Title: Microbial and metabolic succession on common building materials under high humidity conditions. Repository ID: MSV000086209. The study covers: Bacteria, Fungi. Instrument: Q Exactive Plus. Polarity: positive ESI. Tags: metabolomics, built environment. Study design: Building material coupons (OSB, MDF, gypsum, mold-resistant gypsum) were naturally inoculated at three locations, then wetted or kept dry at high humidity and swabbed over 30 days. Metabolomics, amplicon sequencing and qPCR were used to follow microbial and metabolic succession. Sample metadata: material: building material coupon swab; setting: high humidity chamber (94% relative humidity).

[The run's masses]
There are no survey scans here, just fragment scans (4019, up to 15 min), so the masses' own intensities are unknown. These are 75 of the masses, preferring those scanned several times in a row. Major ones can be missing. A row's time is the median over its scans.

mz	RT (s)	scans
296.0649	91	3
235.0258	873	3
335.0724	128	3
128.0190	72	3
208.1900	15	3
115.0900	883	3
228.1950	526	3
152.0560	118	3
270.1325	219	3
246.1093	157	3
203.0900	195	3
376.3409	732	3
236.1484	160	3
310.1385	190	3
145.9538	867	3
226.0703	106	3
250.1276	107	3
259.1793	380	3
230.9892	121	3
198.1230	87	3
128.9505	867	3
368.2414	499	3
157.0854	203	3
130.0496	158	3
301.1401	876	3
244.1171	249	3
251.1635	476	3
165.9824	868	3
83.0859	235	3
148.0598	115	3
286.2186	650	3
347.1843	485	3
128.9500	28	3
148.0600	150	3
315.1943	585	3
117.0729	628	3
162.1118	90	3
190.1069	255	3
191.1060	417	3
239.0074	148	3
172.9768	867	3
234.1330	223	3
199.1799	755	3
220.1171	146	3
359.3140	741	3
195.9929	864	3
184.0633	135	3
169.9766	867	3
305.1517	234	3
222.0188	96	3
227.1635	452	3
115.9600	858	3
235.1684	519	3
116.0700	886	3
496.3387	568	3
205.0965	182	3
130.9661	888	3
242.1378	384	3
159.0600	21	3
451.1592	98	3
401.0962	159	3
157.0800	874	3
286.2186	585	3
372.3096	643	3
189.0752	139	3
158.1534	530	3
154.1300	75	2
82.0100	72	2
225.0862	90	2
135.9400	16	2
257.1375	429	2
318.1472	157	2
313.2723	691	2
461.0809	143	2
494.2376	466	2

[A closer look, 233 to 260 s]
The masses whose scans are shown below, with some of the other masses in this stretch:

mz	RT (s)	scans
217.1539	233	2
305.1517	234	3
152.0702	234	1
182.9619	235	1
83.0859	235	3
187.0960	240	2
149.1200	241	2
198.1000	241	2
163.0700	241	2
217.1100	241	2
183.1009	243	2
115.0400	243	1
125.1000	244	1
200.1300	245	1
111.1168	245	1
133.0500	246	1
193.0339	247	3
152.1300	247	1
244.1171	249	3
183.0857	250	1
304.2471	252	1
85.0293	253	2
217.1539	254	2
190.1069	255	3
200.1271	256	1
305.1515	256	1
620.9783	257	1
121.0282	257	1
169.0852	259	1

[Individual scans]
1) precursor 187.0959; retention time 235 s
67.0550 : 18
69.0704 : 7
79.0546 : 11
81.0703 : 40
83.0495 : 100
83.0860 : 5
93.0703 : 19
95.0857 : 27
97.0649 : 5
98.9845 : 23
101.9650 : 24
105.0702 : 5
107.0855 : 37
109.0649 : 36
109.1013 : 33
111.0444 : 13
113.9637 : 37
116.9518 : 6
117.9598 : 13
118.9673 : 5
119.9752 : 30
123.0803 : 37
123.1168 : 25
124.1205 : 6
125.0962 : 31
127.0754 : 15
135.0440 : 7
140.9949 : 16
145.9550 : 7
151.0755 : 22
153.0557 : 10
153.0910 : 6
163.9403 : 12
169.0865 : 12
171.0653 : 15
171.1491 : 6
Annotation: C9H15O4+; most likely C9H14O4 as [M+H]+. No structure assigned. Estimated probability 0.91.
Fragment ions:
  m/z 67.0550 C5H7+ (C4H8O4 lost)
  m/z 69.0704 C5H9+ (C4H6O4 lost)
  m/z 79.0546 C6H7+ (C3H8O4 lost)
  m/z 81.0703 C6H9+ (C3H6O4 lost)
  m/z 83.0495 C5H7O+ (C4H8O3 lost)
  m/z 83.0860 C6H11+ (C3H4O4 lost)
  m/z 93.0703 C7H9+ (C2H6O4 lost)
  m/z 95.0857 C7H11+ (C2H4O4 lost)
  m/z 97.0649 C6H9O+ (C3H6O3 lost)
  m/z 105.0702 C8H9+
  m/z 107.0855 C8H11+ (CH4O4 lost)
  m/z 109.0649 C7H9O+ (C2H6O3 lost)
  m/z 109.1013 C8H13+ (CH2O4 lost)
  m/z 111.0444 C6H7O2+ (C3H8O2 lost)
  m/z 123.0803 C8H11O+ (CH2O2 + H2O lost)
  m/z 125.0962 C8H13O+ (CH2O3 lost)
  m/z 127.0754 C7H11O2+ (C2H4O2 lost)
  m/z 135.0440 C8H7O2+
  m/z 151.0755 C9H11O2+ (2 H2O lost)
  m/z 169.0865 C9H13O3+ (H2O lost)
  m/z 171.0653 C8H11O4+ (CH4 lost)

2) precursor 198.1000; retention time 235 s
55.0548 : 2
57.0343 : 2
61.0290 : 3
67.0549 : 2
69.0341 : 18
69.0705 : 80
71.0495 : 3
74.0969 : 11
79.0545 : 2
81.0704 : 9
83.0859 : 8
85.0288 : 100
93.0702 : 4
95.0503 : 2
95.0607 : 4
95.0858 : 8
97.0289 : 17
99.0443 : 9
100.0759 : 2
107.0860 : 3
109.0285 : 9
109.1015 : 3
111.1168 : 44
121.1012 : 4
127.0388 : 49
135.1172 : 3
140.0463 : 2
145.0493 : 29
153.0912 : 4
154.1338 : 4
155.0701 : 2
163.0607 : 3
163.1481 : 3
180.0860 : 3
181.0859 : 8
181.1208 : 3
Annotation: Fragments with one fitting formula: 127.0388 C6H7O3+, 95.0858 C7H11+, 81.0704 C6H9+, 74.0969 C4H12N+, 69.0705 C5H9+.

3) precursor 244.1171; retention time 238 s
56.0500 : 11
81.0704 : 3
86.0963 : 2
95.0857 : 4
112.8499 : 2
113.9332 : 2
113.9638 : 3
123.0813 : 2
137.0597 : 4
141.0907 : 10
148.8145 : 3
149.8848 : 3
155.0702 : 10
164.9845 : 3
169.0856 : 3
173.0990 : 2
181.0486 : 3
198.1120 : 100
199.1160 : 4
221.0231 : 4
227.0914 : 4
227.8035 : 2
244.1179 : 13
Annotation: Composition C11H18NO5+; not identified further. Estimated probability 0.99.
Fragment ions:
  m/z 56.0500 C3H6N+ (C8H12O5 lost)
  m/z 141.0907 C8H13O2+ (C3H5NO3 lost)
  m/z 155.0702 C8H11O3+ (C3H7NO2 lost)
  m/z 198.1120 C10H16NO3+ (CH2O2 lost)
  m/z 227.0914 C11H15O5+ (NH3 lost)
  m/z 244.1179 C11H18NO5+ (precursor)

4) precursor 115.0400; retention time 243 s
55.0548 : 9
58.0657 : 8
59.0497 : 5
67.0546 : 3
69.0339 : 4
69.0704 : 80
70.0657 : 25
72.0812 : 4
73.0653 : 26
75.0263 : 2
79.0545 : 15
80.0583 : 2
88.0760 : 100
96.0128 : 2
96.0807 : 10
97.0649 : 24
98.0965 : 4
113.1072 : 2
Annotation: Fragments with one fitting formula: 55.0548 C4H7+.

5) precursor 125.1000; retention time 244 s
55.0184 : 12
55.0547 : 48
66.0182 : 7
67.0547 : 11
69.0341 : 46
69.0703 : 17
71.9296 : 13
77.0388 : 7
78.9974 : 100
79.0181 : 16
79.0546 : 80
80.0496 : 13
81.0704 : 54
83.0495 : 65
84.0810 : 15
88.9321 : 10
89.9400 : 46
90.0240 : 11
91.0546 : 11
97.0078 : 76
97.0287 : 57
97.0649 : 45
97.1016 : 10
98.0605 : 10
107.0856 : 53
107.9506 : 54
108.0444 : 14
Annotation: Unassigned.

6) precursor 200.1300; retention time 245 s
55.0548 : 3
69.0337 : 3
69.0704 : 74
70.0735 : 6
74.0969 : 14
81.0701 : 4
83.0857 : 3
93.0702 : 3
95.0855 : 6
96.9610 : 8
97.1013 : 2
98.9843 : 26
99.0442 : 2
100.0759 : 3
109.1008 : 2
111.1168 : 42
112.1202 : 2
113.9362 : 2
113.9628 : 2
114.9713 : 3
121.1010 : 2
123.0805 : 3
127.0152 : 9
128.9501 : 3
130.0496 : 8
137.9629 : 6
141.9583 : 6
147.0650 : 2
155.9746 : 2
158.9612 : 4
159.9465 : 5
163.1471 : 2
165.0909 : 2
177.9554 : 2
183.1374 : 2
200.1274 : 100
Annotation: Fragments with one fitting formula: 111.1168 C8H15+, 95.0855 C7H11+, 81.0701 C6H9+, 74.0969 C4H12N+, 69.0704 C5H9+.

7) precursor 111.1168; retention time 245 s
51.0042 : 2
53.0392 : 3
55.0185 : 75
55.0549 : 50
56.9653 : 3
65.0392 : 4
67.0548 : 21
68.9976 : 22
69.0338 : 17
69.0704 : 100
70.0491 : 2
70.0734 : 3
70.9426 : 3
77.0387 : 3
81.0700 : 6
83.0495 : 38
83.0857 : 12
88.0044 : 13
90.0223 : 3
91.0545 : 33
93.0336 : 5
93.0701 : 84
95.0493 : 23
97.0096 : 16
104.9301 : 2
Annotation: Composition C8H15+; not identified further.

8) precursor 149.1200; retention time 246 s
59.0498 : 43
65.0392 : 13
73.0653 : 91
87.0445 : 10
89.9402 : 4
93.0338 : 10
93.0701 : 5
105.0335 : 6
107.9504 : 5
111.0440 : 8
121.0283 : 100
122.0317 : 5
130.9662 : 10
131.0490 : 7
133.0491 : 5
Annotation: Fragments with one fitting formula: 93.0701 C7H9+.

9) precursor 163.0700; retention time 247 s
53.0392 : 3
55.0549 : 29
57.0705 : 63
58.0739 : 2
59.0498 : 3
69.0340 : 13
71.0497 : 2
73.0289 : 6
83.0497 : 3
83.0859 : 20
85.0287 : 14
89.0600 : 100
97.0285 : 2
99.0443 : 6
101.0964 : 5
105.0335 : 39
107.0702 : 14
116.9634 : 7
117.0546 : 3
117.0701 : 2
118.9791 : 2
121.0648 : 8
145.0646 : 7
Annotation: Fragments with one fitting formula: 107.0702 C4H11O3+, 89.0600 C4H9O2+, 85.0287 C4H5O2+, 73.0289 C3H5O2+.

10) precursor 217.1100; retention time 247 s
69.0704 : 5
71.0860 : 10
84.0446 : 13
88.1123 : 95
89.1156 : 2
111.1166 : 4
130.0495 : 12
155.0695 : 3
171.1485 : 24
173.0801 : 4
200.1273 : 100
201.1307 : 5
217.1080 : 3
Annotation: Fragments with one fitting formula: 88.1123 C5H14N+, 84.0446 C4H6NO+, 71.0860 C5H11+, 69.0704 C5H9+.

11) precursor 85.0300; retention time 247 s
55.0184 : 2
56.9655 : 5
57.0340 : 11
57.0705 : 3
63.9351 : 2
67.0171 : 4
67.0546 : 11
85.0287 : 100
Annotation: Fragments with one fitting formula: 57.0340 C3H5O+, 55.0184 C3H3O+.

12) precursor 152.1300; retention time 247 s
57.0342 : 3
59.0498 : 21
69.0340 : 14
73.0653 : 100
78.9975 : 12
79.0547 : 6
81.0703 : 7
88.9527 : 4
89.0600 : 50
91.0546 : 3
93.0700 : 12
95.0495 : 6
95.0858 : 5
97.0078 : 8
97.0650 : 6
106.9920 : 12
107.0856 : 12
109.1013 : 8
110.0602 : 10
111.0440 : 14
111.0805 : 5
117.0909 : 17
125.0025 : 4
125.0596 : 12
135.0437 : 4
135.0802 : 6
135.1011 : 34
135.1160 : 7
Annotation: Fragments with one fitting formula: 109.1013 C8H13+, 107.0856 C8H11+, 95.0858 C7H11+, 93.0700 C7H9+, 81.0703 C6H9+, 79.0547 C6H7+.

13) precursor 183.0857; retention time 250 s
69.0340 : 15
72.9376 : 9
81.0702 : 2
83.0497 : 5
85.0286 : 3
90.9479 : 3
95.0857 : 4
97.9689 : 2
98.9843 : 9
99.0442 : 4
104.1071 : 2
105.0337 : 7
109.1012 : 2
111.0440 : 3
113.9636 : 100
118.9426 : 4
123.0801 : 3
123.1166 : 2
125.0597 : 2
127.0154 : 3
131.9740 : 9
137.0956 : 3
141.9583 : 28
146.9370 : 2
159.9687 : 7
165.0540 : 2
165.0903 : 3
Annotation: Composition C6H15O6+; not identified further. Some main peaks are unassigned, so the spectrum may be mixed.

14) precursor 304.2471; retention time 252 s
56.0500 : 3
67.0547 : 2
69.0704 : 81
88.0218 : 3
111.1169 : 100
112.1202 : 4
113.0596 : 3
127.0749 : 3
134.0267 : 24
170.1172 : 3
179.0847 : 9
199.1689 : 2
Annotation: Tentatively 2,2,4-Trimethyl-1,3-pentadienol diisobutyrate, CC(C)C(=O)OCC(C)(C)C(OC(=O)C(C)C)C(C)C or a related isomer (C16H30O4, [M+NH4]+). Estimated probability 0.64.
Candidates for C16H30O4 [M+NH4]+, with the chance of each:
  2,2,4-Trimethyl-1,3-pentadienol diisobutyrate, CC(C)C(=O)OCC(C)(C)C(OC(=O)C(C)C)C(C)C (0.25)
  2,4,4-trimethylpentane-1,3-diyl bis(2-methylpropanoate), CC(C)C(=O)OCC(C)C(OC(=O)C(C)C)C(C)(C)C (0.05)
  (3-butanoyloxy-2,2,4-trimethylpentyl) butanoate, CCCC(=O)OCC(C)(C)C(OC(=O)CCC)C(C)C (0.04)
  none of these (0.66)
Fragment ions:
  m/z 69.0704 C5H9+
  m/z 111.1169 C8H15+ (C8H19NO4 lost)

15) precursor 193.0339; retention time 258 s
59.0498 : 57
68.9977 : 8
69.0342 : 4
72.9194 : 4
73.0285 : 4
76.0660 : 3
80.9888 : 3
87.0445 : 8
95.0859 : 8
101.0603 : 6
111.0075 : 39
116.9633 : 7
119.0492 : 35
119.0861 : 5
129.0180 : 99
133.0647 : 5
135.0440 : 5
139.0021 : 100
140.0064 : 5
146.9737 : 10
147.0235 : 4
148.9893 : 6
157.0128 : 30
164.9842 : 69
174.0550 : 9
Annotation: [M+H]+ of C6H8O7, probably Citric acid, O=C(O)CC(O)(CC(=O)O)C(=O)O. Estimated probability 0.72. Class: Carboxylic acids and derivatives.
Candidates for C6H8O7 [M+H]+, with the chance of each:
  Citric acid, O=C(O)CC(O)(CC(=O)O)C(=O)O (0.72)
  2-(dioxiran-3-ylmethyl)-2-hydroxybutanedioic acid, O=C(O)CC(O)(CC1OO1)C(=O)O (0.08)
  2-[(3R)-3,5,5-trihydroxy-2-oxooxolan-3-yl]acetic acid, O=C(O)CC1(O)CC(O)(O)OC1=O (0.07)
  2-(1-hydroperoxyethenyl)-2-hydroxybutanedioic acid, C=C(OO)C(O)(CC(=O)O)C(=O)O (0.04)
  none of these (0.09)
Fragment ions:
  m/z 59.0498 C3H7O+ (C3H2O6 lost)
  m/z 68.9977 C3HO2+ (C3H8O5 lost)
  m/z 73.0285 C3H5O2+ (C3H4O5 lost)
  m/z 87.0445 C4H7O2+ (C2H2O5 lost)
  m/z 111.0075 C5H3O3+
  m/z 129.0180 C5H5O4+ (CH2O2 + H2O lost)
  m/z 157.0128 C6H5O5+ (2 H2O lost)

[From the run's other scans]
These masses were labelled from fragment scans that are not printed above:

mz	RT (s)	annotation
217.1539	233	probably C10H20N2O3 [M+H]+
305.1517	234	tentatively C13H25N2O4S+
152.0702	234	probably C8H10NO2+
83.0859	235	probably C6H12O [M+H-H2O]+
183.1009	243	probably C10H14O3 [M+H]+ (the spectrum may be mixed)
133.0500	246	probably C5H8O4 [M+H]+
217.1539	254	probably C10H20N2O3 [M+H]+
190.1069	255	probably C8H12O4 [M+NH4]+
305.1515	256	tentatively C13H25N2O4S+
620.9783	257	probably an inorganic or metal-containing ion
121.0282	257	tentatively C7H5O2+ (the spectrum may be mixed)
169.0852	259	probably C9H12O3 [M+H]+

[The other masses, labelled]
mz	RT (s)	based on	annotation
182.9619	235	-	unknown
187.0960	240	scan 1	probably C9H14O4 [M+H]+
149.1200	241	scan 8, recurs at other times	unknown (perhaps background, or a peak's tail)
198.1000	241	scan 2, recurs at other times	unknown (perhaps background, or a peak's tail)
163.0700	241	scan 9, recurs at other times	unknown (perhaps background, or a peak's tail)
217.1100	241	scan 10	unknown
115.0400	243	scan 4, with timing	probably [M+H-H2O]+ of the molecule that gives 133.0500 (C5H8O4)
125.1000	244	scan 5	unknown
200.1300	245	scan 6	unknown
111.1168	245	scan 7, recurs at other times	probably C8H15+ (perhaps background, or a peak's tail)
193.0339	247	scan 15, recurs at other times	likely Citric acid, C6H8O7 [M+H]+ (perhaps background, or a peak's tail)
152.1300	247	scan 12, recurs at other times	unknown (perhaps background, or a peak's tail)
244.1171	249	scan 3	C11H18NO5+
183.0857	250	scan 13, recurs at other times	probably C6H15O6+ (the spectrum may be mixed) (perhaps background, or a peak's tail)
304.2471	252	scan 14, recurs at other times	tentatively 2,2,4-Trimethyl-1,3-pentadienol diisobutyrate or an isomer, C16H30O4 [M+NH4]+, usually a lab contaminant (perhaps background, or a peak's tail)
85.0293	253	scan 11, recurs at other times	unknown (perhaps background, or a peak's tail)
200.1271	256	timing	probably [M+H-NH3]+ of the molecule that gives 217.1539 (C10H20N2O3)

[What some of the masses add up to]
- At 246 s, 2 masses probably come from one molecule, C5H8O4: 133.0500 [M+H]+ and 115.0400 [M+H-H2O]+.
- At 254 s, 2 masses probably come from one molecule, C10H20N2O3: 217.1539 [M+H]+ and 200.1271 [M+H-NH3]+.